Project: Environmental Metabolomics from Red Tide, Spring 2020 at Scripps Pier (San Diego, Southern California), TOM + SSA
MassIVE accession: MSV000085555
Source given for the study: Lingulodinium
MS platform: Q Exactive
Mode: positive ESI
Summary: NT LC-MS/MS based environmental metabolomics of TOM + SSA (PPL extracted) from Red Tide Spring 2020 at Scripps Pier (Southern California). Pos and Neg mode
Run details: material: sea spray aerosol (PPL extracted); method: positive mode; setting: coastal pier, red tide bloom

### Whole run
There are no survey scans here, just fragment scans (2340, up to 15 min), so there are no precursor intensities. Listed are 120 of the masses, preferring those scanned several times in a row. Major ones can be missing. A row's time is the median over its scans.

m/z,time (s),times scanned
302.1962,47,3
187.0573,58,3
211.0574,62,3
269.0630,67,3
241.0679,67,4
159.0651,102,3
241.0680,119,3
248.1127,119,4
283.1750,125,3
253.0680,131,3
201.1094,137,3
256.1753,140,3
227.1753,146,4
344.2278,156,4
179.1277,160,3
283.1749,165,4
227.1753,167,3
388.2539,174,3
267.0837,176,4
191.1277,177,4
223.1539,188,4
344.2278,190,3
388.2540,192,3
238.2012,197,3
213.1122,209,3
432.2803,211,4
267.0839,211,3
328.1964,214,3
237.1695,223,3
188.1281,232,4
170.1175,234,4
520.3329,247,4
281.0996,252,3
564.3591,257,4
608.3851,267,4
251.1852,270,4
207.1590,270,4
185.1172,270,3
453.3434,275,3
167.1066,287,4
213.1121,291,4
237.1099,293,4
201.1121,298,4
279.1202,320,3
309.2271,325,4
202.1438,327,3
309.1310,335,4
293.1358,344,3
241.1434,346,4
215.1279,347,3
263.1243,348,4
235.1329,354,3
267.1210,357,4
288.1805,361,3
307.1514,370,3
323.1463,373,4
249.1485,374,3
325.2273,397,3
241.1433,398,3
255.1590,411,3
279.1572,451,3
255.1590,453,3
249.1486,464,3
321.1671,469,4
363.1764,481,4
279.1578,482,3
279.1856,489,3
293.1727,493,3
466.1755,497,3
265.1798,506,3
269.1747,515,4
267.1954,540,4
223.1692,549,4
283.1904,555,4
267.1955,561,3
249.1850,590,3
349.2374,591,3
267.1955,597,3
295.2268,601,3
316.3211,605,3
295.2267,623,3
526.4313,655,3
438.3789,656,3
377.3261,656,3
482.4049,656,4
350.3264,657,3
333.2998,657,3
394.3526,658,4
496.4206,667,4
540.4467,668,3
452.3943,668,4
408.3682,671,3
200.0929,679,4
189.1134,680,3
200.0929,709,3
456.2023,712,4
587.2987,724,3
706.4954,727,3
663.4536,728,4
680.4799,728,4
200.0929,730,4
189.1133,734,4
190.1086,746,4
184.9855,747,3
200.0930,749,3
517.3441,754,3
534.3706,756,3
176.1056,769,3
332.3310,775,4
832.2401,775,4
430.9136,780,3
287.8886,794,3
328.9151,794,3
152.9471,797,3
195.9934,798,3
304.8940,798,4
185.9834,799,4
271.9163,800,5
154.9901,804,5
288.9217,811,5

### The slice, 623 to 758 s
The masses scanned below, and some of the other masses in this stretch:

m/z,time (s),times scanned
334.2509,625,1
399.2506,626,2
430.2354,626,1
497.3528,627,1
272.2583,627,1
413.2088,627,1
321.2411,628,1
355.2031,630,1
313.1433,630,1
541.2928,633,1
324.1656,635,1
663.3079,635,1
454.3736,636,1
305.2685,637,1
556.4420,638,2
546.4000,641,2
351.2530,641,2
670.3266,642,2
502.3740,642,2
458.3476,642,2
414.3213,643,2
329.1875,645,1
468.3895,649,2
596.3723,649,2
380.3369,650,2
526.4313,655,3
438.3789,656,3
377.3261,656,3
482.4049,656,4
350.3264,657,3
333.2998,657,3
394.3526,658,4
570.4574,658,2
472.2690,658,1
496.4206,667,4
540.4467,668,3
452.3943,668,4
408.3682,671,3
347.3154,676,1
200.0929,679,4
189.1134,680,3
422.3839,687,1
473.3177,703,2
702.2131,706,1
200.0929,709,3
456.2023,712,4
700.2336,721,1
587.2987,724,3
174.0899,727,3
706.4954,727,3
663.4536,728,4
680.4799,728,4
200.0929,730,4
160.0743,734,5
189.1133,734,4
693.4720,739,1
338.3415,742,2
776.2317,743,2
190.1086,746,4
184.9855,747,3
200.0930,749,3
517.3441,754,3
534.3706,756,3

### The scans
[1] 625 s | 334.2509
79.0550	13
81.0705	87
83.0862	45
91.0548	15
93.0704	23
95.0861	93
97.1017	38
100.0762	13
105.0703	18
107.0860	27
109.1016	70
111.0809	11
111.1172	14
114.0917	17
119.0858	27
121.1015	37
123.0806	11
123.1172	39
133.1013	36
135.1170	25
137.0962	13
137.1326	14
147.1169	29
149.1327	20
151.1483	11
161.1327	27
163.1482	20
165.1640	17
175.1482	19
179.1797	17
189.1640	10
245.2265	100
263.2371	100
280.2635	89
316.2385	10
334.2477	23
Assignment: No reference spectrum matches. No confident formula. Small ions: 165.1640 C12H21+, 163.1482 C12H19+, 161.1327 C12H17+, 151.1483 C11H19+, 149.1327 C11H17+, 147.1169 C11H15+, 137.1326 C10H17+, 135.1170 C10H15+, 123.1172 C9H15+, 119.0858 C9H11+, 114.0917 C6H12NO+, 111.1172 C8H15+, 111.0809 C7H11O+, 109.1016 C8H13+, 107.0860 C8H11+, 105.0703 C8H9+, 100.0762 C5H10NO+, 97.1017 C7H13+, 95.0861 C7H11+, 93.0704 C7H9+, 91.0548 C7H7+, 83.0862 C6H11+, 81.0705 C6H9+, 79.0550 C6H7+.

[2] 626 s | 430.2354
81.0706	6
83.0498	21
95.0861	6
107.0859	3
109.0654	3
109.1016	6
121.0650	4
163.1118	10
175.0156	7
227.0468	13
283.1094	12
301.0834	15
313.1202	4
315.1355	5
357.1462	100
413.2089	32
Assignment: Best ion formula, uncertain: C21H37NO6P+. Estimated probability 0.55.
Peaks: 81.0706 C6H9+; 83.0498 C5H7O+; 95.0861 C7H11+; 109.1016 C8H13+; 163.1118 C11H15O+; 175.0156 C6H8O4P+; 227.0468 C10H12O4P+; 283.1094 C14H20O4P+; 301.0834 C13H18O6P+; 315.1355 C15H24O5P+; 357.1462 C17H26O6P+ loss of C4H11N; 413.2089 C21H34O6P+ loss of NH3

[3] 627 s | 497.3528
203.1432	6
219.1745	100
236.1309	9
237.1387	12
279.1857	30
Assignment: Best ion formula, uncertain: C34H45N2O+. Estimated probability 0.61.
Peaks: 203.1432 C14H19O+; 219.1745 C15H23O+; 237.1387 C16H17N2+; 279.1857 C19H23N2+

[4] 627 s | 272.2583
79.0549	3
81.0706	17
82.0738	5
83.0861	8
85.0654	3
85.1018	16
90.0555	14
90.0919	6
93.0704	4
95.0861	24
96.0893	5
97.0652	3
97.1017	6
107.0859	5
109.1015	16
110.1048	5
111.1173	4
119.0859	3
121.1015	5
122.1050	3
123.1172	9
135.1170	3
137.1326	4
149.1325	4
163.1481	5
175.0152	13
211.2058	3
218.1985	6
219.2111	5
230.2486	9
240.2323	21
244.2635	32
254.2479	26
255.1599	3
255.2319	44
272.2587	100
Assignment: A weak lead: NAE 14:0, C16H33NO2, [M+H]+. Estimated probability 0.51.
Peaks: 79.0549 C6H7+; 81.0706 C6H9+; 83.0861 C6H11+; 85.0654 C5H9O+; 85.1018 C6H13+; 90.0555 C3H8NO2+; 90.0919 C4H12NO+; 93.0704 C7H9+; 95.0861 C7H11+; 97.0652 C6H9O+; 97.1017 C7H13+; 107.0859 C8H11+; 109.1015 C8H13+; 111.1173 C8H15+; 119.0859 C9H11+; 123.1172 C9H15+; 135.1170 C10H15+; 137.1326 C10H17+; 149.1325 C11H17+; 211.2058 C14H27O+ loss of C2H7NO; 219.2111 C16H27+ loss of 2 H2O + NH3; 230.2486 C14H32NO+ loss of C2H2O; 240.2323 C15H30NO+ loss of CH4O; 244.2635 C15H34NO+ loss of CO; 254.2479 C16H32NO+ loss of H2O; 255.2319 C16H31O2+ loss of NH3; 272.2587 C16H34NO2+ precursor

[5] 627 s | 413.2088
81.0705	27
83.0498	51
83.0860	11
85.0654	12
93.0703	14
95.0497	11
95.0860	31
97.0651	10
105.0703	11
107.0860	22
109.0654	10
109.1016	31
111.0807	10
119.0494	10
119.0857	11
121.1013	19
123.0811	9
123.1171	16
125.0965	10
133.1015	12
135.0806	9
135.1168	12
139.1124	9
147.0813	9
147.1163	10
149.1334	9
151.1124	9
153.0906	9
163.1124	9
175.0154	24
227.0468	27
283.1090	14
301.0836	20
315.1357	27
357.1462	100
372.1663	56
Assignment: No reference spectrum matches. No confident formula. Mass differences fit C4H8 to 357.1462. Small ions: 163.1124 C11H15O+, 151.1124 C10H15O+, 149.1334 C11H17+, 139.1124 C9H15O+, 135.1168 C10H15+, 125.0965 C8H13O+, 123.1171 C9H15+, 119.0857 C9H11+, 111.0807 C7H11O+, 109.1016 C8H13+, 109.0654 C7H9O+, 107.0860 C8H11+, 105.0703 C8H9+, 97.0651 C6H9O+, 95.0860 C7H11+, 95.0497 C6H7O+, 93.0703 C7H9+, 85.0654 C5H9O+, 83.0860 C6H11+, 83.0498 C5H7O+, 81.0705 C6H9+.

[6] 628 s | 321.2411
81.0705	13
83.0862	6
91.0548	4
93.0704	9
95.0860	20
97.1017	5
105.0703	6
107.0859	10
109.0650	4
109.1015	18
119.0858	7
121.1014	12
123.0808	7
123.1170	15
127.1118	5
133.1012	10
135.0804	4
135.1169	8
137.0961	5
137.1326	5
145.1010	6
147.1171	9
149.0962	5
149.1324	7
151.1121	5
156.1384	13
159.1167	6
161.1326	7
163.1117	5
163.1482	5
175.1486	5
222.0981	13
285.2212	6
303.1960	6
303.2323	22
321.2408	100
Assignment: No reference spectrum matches. No confident formula. Mass differences fit H2O to 303.2323, 2 H2O to 285.2212. Small ions: 163.1482 C12H19+, 163.1117 C11H15O+, 161.1326 C12H17+, 159.1167 C12H15+, 156.1384 C9H18NO+, 151.1121 C10H15O+, 149.1324 C11H17+, 149.0962 C10H13O+, 147.1171 C11H15+, 137.1326 C10H17+, 135.1169 C10H15+, 127.1118 C8H15O+, 123.1170 C9H15+, 119.0858 C9H11+, 109.1015 C8H13+, 109.0650 C7H9O+, 107.0859 C8H11+, 105.0703 C8H9+, 97.1017 C7H13+, 95.0860 C7H11+, 93.0704 C7H9+, 91.0548 C7H7+, 83.0862 C6H11+, 81.0705 C6H9+.

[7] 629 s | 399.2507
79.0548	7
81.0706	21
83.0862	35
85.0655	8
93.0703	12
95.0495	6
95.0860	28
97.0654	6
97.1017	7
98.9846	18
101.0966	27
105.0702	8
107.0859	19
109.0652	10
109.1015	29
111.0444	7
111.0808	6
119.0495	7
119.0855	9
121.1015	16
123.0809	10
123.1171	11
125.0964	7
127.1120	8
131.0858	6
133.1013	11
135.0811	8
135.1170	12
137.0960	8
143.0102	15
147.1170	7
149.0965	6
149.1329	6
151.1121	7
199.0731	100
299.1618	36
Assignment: Tentatively Tri(butoxyethyl)phosphate, CCCCOCCOP(=O)(OCCOCCCC)OCCOCCCC (C18H39O7P, [M+H]+). Estimated probability 0.61.
Peaks: 79.0548 C6H7+; 81.0706 C6H9+; 83.0862 C6H11+; 85.0655 C5H9O+; 93.0703 C7H9+; 95.0495 C6H7O+; 95.0860 C7H11+; 97.0654 C6H9O+; 97.1017 C7H13+; 98.9846 H4O4P+; 101.0966 C6H13O+; 105.0702 C8H9+; 107.0859 C8H11+; 109.0652 C7H9O+; 109.1015 C8H13+; 111.0444 C6H7O2+; 111.0808 C7H11O+; 119.0495 C8H7O+; 119.0855 C9H11+; 123.1171 C9H15+; 125.0964 C8H13O+; 127.1120 C8H15O+; 131.0858 C10H11+; 135.1170 C10H15+; 143.0102 C2H8O5P+; 147.1170 C11H15+; 149.0965 C10H13O+; 149.1329 C11H17+; 151.1121 C10H15O+; 199.0731 C6H16O5P+; 299.1618 C12H28O6P+
Candidates for C18H39O7P [M+H]+, with the chance of each: 61% Tri(butoxyethyl)phosphate, CCCCOCCOP(=O)(OCCOCCCC)OCCOCCCC; 5% tris(3-hydroxyhexyl) phosphate, CCCC(O)CCOP(=O)(OCCC(O)CCC)OCCC(O)CCC; 34% something else

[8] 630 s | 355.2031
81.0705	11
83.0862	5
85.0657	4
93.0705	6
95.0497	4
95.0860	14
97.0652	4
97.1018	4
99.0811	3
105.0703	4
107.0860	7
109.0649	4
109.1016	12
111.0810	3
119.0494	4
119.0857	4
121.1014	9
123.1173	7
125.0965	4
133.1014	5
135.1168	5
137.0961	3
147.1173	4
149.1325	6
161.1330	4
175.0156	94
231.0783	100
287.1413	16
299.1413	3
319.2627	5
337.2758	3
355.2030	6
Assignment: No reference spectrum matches. Tentative formulas, best first: C19H32O4P+ 0.25. Mass differences fit C5H8 to 287.1413. Small ions: 149.1325 C11H17+, 135.1168 C10H15+, 123.1173 C9H15+, 109.1016 C8H13+, 107.0860 C8H11+, 95.0860 C7H11+, 93.0705 C7H9+, 83.0862 C6H11+, 81.0705 C6H9+.

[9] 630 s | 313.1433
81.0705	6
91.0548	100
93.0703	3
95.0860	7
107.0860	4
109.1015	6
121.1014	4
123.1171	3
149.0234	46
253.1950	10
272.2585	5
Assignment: Likely Benzyl butyl phthalate, CCCCOC(=O)c1ccccc1C(=O)OCc1ccccc1 or a close isomer (C19H20O4, [M+H]+). Estimated probability 0.89. Class: Benzene and substituted derivatives.
Peaks: 81.0705 C6H9+; 91.0548 C7H7+; 95.0860 C7H11+; 107.0860 C8H11+; 109.1015 C8H13+; 149.0234 C8H5O3+

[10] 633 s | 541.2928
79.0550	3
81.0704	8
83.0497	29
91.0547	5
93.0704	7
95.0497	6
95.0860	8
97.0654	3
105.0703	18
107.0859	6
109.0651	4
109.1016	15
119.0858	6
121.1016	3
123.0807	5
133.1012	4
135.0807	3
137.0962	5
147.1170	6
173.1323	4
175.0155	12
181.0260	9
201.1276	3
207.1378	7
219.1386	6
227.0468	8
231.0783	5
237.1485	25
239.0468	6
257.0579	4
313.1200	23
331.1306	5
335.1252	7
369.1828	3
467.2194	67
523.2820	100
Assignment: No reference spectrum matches. Tentative formulas, best first: C28H46O8P+ 0.73; C33H42NaO5+ 0.24. Under C28H46O8P+: fragments: 523.2820 C28H44O7P+, 467.2194 C24H36O7P+, 335.1252 C14H24O7P+, 331.1306 C15H24O6P+, 313.1200 C15H22O5P+, 257.0579 C11H14O5P+, 239.0468 C11H12O4P+, 237.1485 C14H21O3+, 231.0783 C10H16O4P+, 227.0468 C10H12O4P+, 219.1386 C14H19O2+, 207.1378 C13H19O2+, 181.0260 C5H10O5P+, 175.0155 C6H8O4P+, 147.1170 C11H15+, 119.0858 C9H11+, 109.1016 C8H13+, 109.0651 C7H9O+, 107.0859 C8H11+, 105.0703 C8H9+, 95.0860 C7H11+, 95.0497 C6H7O+, 93.0704 C7H9+, 91.0547 C7H7+, 83.0497 C5H7O+, 81.0704 C6H9+.

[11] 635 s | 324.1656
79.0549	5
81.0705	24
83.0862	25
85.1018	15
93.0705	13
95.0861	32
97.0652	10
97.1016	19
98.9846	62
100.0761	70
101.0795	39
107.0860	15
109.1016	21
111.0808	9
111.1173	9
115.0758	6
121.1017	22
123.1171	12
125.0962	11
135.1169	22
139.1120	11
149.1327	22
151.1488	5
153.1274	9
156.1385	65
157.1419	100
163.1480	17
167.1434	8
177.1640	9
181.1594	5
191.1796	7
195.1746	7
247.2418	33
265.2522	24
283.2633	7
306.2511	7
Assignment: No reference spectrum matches. No confident formula. Small ions: 156.1385 C9H18NO+, 125.0962 C8H13O+, 123.1171 C9H15+, 115.0758 C6H11O2+, 111.1173 C8H15+, 111.0808 C7H11O+, 109.1016 C8H13+, 107.0860 C8H11+, 100.0761 C5H10NO+, 97.1016 C7H13+, 97.0652 C6H9O+, 95.0861 C7H11+, 93.0705 C7H9+, 85.1018 C6H13+, 83.0862 C6H11+, 81.0705 C6H9+, 79.0549 C6H7+.

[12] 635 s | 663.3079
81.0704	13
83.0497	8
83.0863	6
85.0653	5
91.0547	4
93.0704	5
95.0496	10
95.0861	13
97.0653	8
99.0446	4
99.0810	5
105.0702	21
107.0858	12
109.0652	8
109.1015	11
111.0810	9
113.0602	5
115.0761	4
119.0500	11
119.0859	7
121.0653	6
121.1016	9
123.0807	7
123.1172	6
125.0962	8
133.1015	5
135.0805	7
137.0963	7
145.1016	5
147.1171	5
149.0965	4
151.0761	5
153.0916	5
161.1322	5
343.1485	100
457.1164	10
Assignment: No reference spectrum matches. Tentative formulas, best first: C27H51O18+ 0.31; C38H48O8P+ 0.23; C28H47N4O14+ 0.08. Small ions: 145.1016 C11H13+, 125.0962 C8H13O+, 123.1172 C9H15+, 121.0653 C8H9O+, 119.0859 C9H11+, 113.0602 C6H9O2+, 111.0810 C7H11O+, 109.1015 C8H13+, 109.0652 C7H9O+, 107.0858 C8H11+, 105.0702 C8H9+, 97.0653 C6H9O+, 95.0861 C7H11+, 95.0496 C6H7O+, 93.0704 C7H9+, 83.0497 C5H7O+, 81.0704 C6H9+.

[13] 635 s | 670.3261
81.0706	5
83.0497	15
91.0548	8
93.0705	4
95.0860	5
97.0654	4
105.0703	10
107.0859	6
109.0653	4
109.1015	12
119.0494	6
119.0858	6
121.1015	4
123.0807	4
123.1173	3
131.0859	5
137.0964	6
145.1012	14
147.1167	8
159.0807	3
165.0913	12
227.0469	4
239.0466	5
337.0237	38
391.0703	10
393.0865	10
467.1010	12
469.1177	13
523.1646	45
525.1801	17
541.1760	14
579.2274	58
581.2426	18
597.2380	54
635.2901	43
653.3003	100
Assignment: Best ion formula, uncertain: C33H54NO9P2+. Estimated probability 0.58.
Peaks: 81.0706 C6H9+; 83.0497 C5H7O+; 91.0548 C7H7+; 93.0705 C7H9+; 95.0860 C7H11+; 97.0654 C6H9O+; 105.0703 C8H9+; 107.0859 C8H11+; 109.1015 C8H13+; 119.0494 C8H7O+; 119.0858 C9H11+; 131.0859 C10H11+; 145.1012 C11H13+; 147.1167 C11H15+; 165.0913 C10H13O2+; 239.0466 C11H12O4P+; 337.0237 C11H15O8P2+; 393.0865 C15H23O8P2+; 469.1177 C21H27O8P2+; 525.1801 C25H35O8P2+; 541.1760 C25H35O9P2+; 581.2426 C29H43O8P2+ loss of C4H11NO; 597.2380 C29H43O9P2+ loss of C4H11N; 635.2901 C33H49O8P2+ loss of H2O + NH3; 653.3003 C33H51O9P2+ loss of NH3

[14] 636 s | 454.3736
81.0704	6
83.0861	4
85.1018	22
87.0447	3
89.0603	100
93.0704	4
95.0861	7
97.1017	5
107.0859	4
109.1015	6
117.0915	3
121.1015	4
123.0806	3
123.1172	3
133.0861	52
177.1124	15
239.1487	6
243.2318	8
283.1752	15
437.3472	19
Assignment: Tentatively CCCCCCCCCCCOCCOCCOCCOCCOCCOCCO or a related isomer (C23H48O7, [M+NH4]+). Estimated probability 0.64. Class: Organooxygen compounds.
Peaks: 81.0704 C6H9+; 85.1018 C6H13+; 89.0603 C4H9O2+; 95.0861 C7H11+; 97.1017 C7H13+; 107.0859 C8H11+; 109.1015 C8H13+; 177.1124 C8H17O4+; 239.1487 C10H23O6+; 243.2318 C15H31O2+; 283.1752 C12H27O7+; 437.3472 C23H49O7+ loss of NH3

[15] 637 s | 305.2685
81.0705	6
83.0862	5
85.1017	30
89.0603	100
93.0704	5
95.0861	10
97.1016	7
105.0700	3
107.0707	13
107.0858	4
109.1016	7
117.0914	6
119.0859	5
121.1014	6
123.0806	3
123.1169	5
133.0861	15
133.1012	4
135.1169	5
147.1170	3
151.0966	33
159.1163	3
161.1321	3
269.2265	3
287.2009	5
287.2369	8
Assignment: Tentatively 2-[2-(2-undecoxyethoxy)ethoxy]ethanol, CCCCCCCCCCCOCCOCCOCCO or a related isomer (C17H36O4, [M+H]+). Estimated probability 0.68. Class: Organooxygen compounds.
Peaks: 81.0705 C6H9+; 83.0862 C6H11+; 85.1017 C6H13+; 93.0704 C7H9+; 95.0861 C7H11+; 97.1016 C7H13+; 107.0707 C4H11O3+; 107.0858 C8H11+; 109.1016 C8H13+; 117.0914 C6H13O2+; 119.0859 C9H11+; 123.1169 C9H15+; 135.1169 C10H15+; 151.0966 C6H15O4+

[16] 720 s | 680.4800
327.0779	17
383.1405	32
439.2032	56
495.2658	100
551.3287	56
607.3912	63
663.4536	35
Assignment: Likely Tris(2,4-di-tert-butylphenyl)phosphate, CC(C)(C)c1ccc(OP(=O)(Oc2ccc(C(C)(C)C)cc2C(C)(C)C)Oc2ccc(C(C)(C)C)cc2C(C)(C)C)c(C(C)(C)C)c1 (C42H63O4P, [M+NH4]+). Estimated probability 0.84. Class: Organic phosphoric acids and derivatives.
Peaks: 327.0779 C18H16O4P+; 383.1405 C22H24O4P+; 439.2032 C26H32O4P+; 495.2658 C30H40O4P+; 551.3287 C34H48O4P+; 607.3912 C38H56O4P+ loss of C4H11N; 663.4536 C42H64O4P+ loss of NH3
Candidates for C42H63O4P [M+NH4]+, with the chance of each: 84% Tris(2,4-di-tert-butylphenyl)phosphate, CC(C)(C)c1ccc(OP(=O)(Oc2ccc(C(C)(C)C)cc2C(C)(C)C)Oc2ccc(C(C)(C)C)cc2C(C)(C)C)c(C(C)(C)C)c1; 16% something else

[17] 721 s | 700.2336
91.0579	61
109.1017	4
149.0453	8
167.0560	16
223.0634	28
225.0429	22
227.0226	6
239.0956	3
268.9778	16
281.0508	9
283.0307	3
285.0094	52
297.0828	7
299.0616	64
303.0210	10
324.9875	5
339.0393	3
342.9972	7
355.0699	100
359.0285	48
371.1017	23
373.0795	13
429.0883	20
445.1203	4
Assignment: Likely siloxane background ion. Estimated probability 0.95.

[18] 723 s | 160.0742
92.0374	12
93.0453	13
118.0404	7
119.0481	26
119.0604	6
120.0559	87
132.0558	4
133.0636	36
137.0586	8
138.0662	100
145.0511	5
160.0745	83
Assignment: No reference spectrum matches. No confident formula. Mass differences fit HCN to 133.0636. Small ions: 145.0511 C7H5N4+, 120.0559 C6H6N3+, 119.0604 C7H7N2+, 118.0404 C6H4N3+, 93.0453 C5H5N2+.

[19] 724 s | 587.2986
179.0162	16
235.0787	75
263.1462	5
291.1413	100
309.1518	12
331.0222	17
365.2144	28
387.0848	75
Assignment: Best ion formula, uncertain: C30H52O5PS2+. Estimated probability 0.53.
Peaks: 179.0162 C9H7O2S+; 235.0787 C13H15O2S+; 263.1462 C16H23OS+; 291.1413 C17H23O2S+; 331.0222 C13H16O4PS2+; 387.0848 C17H24O4PS2+

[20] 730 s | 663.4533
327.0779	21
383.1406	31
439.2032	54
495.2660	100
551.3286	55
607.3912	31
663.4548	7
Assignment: Comes out with scan 16, and the two masses fit one molecule, C42H63O4P, as [M+NH4]+ there and [M+H]+ here. [M+H]+ of Tris(2,4-di-tert-butylphenyl)phosphate (C42H63O4P); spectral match. CC(C)(C)c1ccc(OP(=O)(Oc2ccc(C(C)(C)C)cc2C(C)(C)C)Oc2ccc(C(C)(C)C)cc2C(C)(C)C)c(C(C)(C)C)c1. Belongs to Organic phosphoric acids and derivatives.
Peaks: 383.1406 C22H24O4P+; 439.2032 C26H32O4P+; 495.2660 C30H40O4P+; 551.3286 C34H48O4P+; 607.3912 C38H56O4P+ loss of C4H8; 663.4548 C42H64O4P+ precursor

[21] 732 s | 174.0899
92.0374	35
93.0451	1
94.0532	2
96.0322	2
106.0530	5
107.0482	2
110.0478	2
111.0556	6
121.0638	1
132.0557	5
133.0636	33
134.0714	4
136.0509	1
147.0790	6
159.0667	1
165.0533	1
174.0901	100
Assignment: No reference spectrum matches. No confident formula. Mass differences fit HCN to 147.0790. Small ions: 134.0714 C7H8N3+, 132.0557 C7H6N3+.

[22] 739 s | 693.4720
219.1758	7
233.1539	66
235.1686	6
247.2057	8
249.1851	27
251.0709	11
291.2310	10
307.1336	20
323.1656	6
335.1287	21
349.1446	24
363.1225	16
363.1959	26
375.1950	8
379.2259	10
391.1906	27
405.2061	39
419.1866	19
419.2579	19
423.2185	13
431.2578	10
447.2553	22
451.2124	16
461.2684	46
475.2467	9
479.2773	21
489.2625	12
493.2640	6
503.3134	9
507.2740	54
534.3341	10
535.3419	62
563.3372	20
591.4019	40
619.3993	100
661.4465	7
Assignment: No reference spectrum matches. Tentative formulas, best first: C43H65O7+ 0.66. If right, neutral C43H64O7, [M+H]+. Under C43H65O7+: peaks explained: 661.4465 C42H61O6+, 619.3993 C39H55O6+, 563.3372 C35H47O6+, 535.3419 C34H47O5+, 507.2740 C31H39O6+, 461.2684 C30H37O4+, 451.2124 C27H31O6+, 447.2553 C29H35O4+, 423.2185 C26H31O5+, 419.2579 C28H35O3+, 405.2061 C26H29O4+, 391.1906 C25H27O4+, 363.1959 C24H27O3+, 363.1225 C22H19O5+, 349.1446 C22H21O4+, 335.1287 C21H19O4+, 323.1656 C21H23O3+, 307.1336 C20H19O3+, 251.0709 C16H11O3+, 249.1851 C16H25O2+, 247.2057 C17H27O+, 233.1539 C15H21O2+, 219.1758 C15H23O+.

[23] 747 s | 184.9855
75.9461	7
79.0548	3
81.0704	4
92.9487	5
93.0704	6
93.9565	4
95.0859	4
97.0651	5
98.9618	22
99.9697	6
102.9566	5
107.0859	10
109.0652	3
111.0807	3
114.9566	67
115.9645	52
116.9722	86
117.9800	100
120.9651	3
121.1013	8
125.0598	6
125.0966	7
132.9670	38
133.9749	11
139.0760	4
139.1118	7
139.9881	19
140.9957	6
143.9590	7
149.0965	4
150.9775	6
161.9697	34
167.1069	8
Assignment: Likely inorganic or metal-containing ion. Estimated probability 0.80.

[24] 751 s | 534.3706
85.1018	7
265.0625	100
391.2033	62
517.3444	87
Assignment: Best ion formula, uncertain: C31H53NO4P+. Estimated probability 0.68. Class: Organic phosphoric acids and derivatives.
Peaks: 85.1018 C6H13+; 265.0625 C13H14O4P+; 391.2033 C22H32O4P+; 517.3444 C31H50O4P+ loss of NH3

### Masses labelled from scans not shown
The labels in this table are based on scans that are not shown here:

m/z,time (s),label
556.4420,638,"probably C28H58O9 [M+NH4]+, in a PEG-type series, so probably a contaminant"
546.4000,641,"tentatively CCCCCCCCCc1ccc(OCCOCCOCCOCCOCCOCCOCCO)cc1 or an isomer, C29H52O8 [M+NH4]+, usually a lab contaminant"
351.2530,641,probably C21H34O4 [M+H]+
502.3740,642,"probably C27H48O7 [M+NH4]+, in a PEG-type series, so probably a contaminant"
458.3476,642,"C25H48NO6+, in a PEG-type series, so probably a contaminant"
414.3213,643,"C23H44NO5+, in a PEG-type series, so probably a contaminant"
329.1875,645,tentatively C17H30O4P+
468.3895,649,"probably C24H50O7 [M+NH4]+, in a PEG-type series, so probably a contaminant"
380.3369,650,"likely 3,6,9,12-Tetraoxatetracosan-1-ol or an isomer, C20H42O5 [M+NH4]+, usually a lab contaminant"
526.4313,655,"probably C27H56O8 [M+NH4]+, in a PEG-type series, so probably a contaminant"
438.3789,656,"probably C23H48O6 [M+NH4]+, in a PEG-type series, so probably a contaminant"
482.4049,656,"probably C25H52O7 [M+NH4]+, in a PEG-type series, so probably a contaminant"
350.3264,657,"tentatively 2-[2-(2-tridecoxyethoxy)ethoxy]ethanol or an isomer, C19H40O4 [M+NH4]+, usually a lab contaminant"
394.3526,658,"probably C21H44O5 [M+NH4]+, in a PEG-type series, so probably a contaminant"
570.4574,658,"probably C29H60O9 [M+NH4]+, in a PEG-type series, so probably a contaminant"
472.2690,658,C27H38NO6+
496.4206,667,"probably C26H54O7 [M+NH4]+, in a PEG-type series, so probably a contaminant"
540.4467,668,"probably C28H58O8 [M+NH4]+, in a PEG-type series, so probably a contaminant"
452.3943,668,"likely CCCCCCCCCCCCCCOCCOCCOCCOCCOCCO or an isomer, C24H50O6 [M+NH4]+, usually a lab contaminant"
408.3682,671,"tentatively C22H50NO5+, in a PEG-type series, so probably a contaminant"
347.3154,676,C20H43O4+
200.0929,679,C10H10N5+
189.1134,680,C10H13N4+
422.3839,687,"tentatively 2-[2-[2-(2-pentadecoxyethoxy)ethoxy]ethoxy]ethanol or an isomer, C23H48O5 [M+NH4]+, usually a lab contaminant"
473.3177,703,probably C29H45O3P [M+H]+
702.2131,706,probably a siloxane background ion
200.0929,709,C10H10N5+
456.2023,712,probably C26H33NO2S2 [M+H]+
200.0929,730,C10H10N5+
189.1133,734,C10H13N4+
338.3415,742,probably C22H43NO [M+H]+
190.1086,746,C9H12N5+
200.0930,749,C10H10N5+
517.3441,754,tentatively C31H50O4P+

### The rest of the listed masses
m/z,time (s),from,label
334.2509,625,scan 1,unknown
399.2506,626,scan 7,"tentatively Tri(butoxyethyl)phosphate, C18H39O7P [M+H]+, usually a lab contaminant"
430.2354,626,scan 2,tentatively C21H37NO6P+
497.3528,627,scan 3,tentatively C34H45N2O+
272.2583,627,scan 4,"tentatively NAE 14:0, C16H33NO2 [M+H]+"
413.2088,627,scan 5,unknown
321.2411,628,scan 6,unknown
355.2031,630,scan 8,unknown
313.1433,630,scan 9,"likely Benzyl butyl phthalate or an isomer, C19H20O4 [M+H]+, usually a lab contaminant"
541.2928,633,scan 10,unknown
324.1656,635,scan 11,unknown
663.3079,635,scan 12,unknown
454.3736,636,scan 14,"tentatively CCCCCCCCCCCOCCOCCOCCOCCOCCOCCO or an isomer, C23H48O7 [M+NH4]+, usually a lab contaminant"
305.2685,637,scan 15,"tentatively 2-[2-(2-undecoxyethoxy)ethoxy]ethanol or an isomer, C17H36O4 [M+H]+, usually a lab contaminant"
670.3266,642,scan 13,tentatively C33H54NO9P2+
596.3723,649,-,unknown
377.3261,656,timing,"probably [M+H]+ of the molecule that gives 394.3526 (C21H44O5), in a PEG-type series, so probably a contaminant"
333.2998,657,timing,"probably [M+H]+ of the molecule that gives 350.3264 (tentatively 2-[2-(2-tridecoxyethoxy)ethoxy]ethanol or an isomer), usually a lab contaminant"
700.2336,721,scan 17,probably a siloxane background ion
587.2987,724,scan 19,tentatively C30H52O5PS2+
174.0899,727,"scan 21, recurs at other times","unknown (perhaps background, or a peak's tail)"
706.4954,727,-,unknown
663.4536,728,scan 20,"putatively Tris(2,4-di-tert-butylphenyl)phosphate, C42H63O4P [M+H]+, usually a lab contaminant"
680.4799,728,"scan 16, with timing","probably [M+NH4]+ of the molecule that gives 663.4536 (putatively Tris(2,4-di-tert-butylphenyl)phosphate), usually a lab contaminant"
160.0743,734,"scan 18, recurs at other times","unknown (perhaps background, or a peak's tail)"
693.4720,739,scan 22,unknown
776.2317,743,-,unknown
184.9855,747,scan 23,probably an inorganic or metal-containing ion
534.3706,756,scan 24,tentatively C31H53NO4P+

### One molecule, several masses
- At 657 s, 2 masses probably come from one molecule, tentatively 2-[2-(2-tridecoxyethoxy)ethoxy]ethanol or an isomer (C19H40O4), usually a lab contaminant: 350.3264 [M+NH4]+ and 333.2998 [M+H]+.
- At 658 s, 2 masses probably come from one molecule, C21H44O5, in a PEG-type series, so probably a contaminant: 394.3526 [M+NH4]+ and 377.3261 [M+H]+.
- At 728 s, 2 masses probably come from one molecule, putatively Tris(2,4-di-tert-butylphenyl)phosphate (C42H63O4P), usually a lab contaminant: 663.4536 [M+H]+ and 680.4799 [M+NH4]+.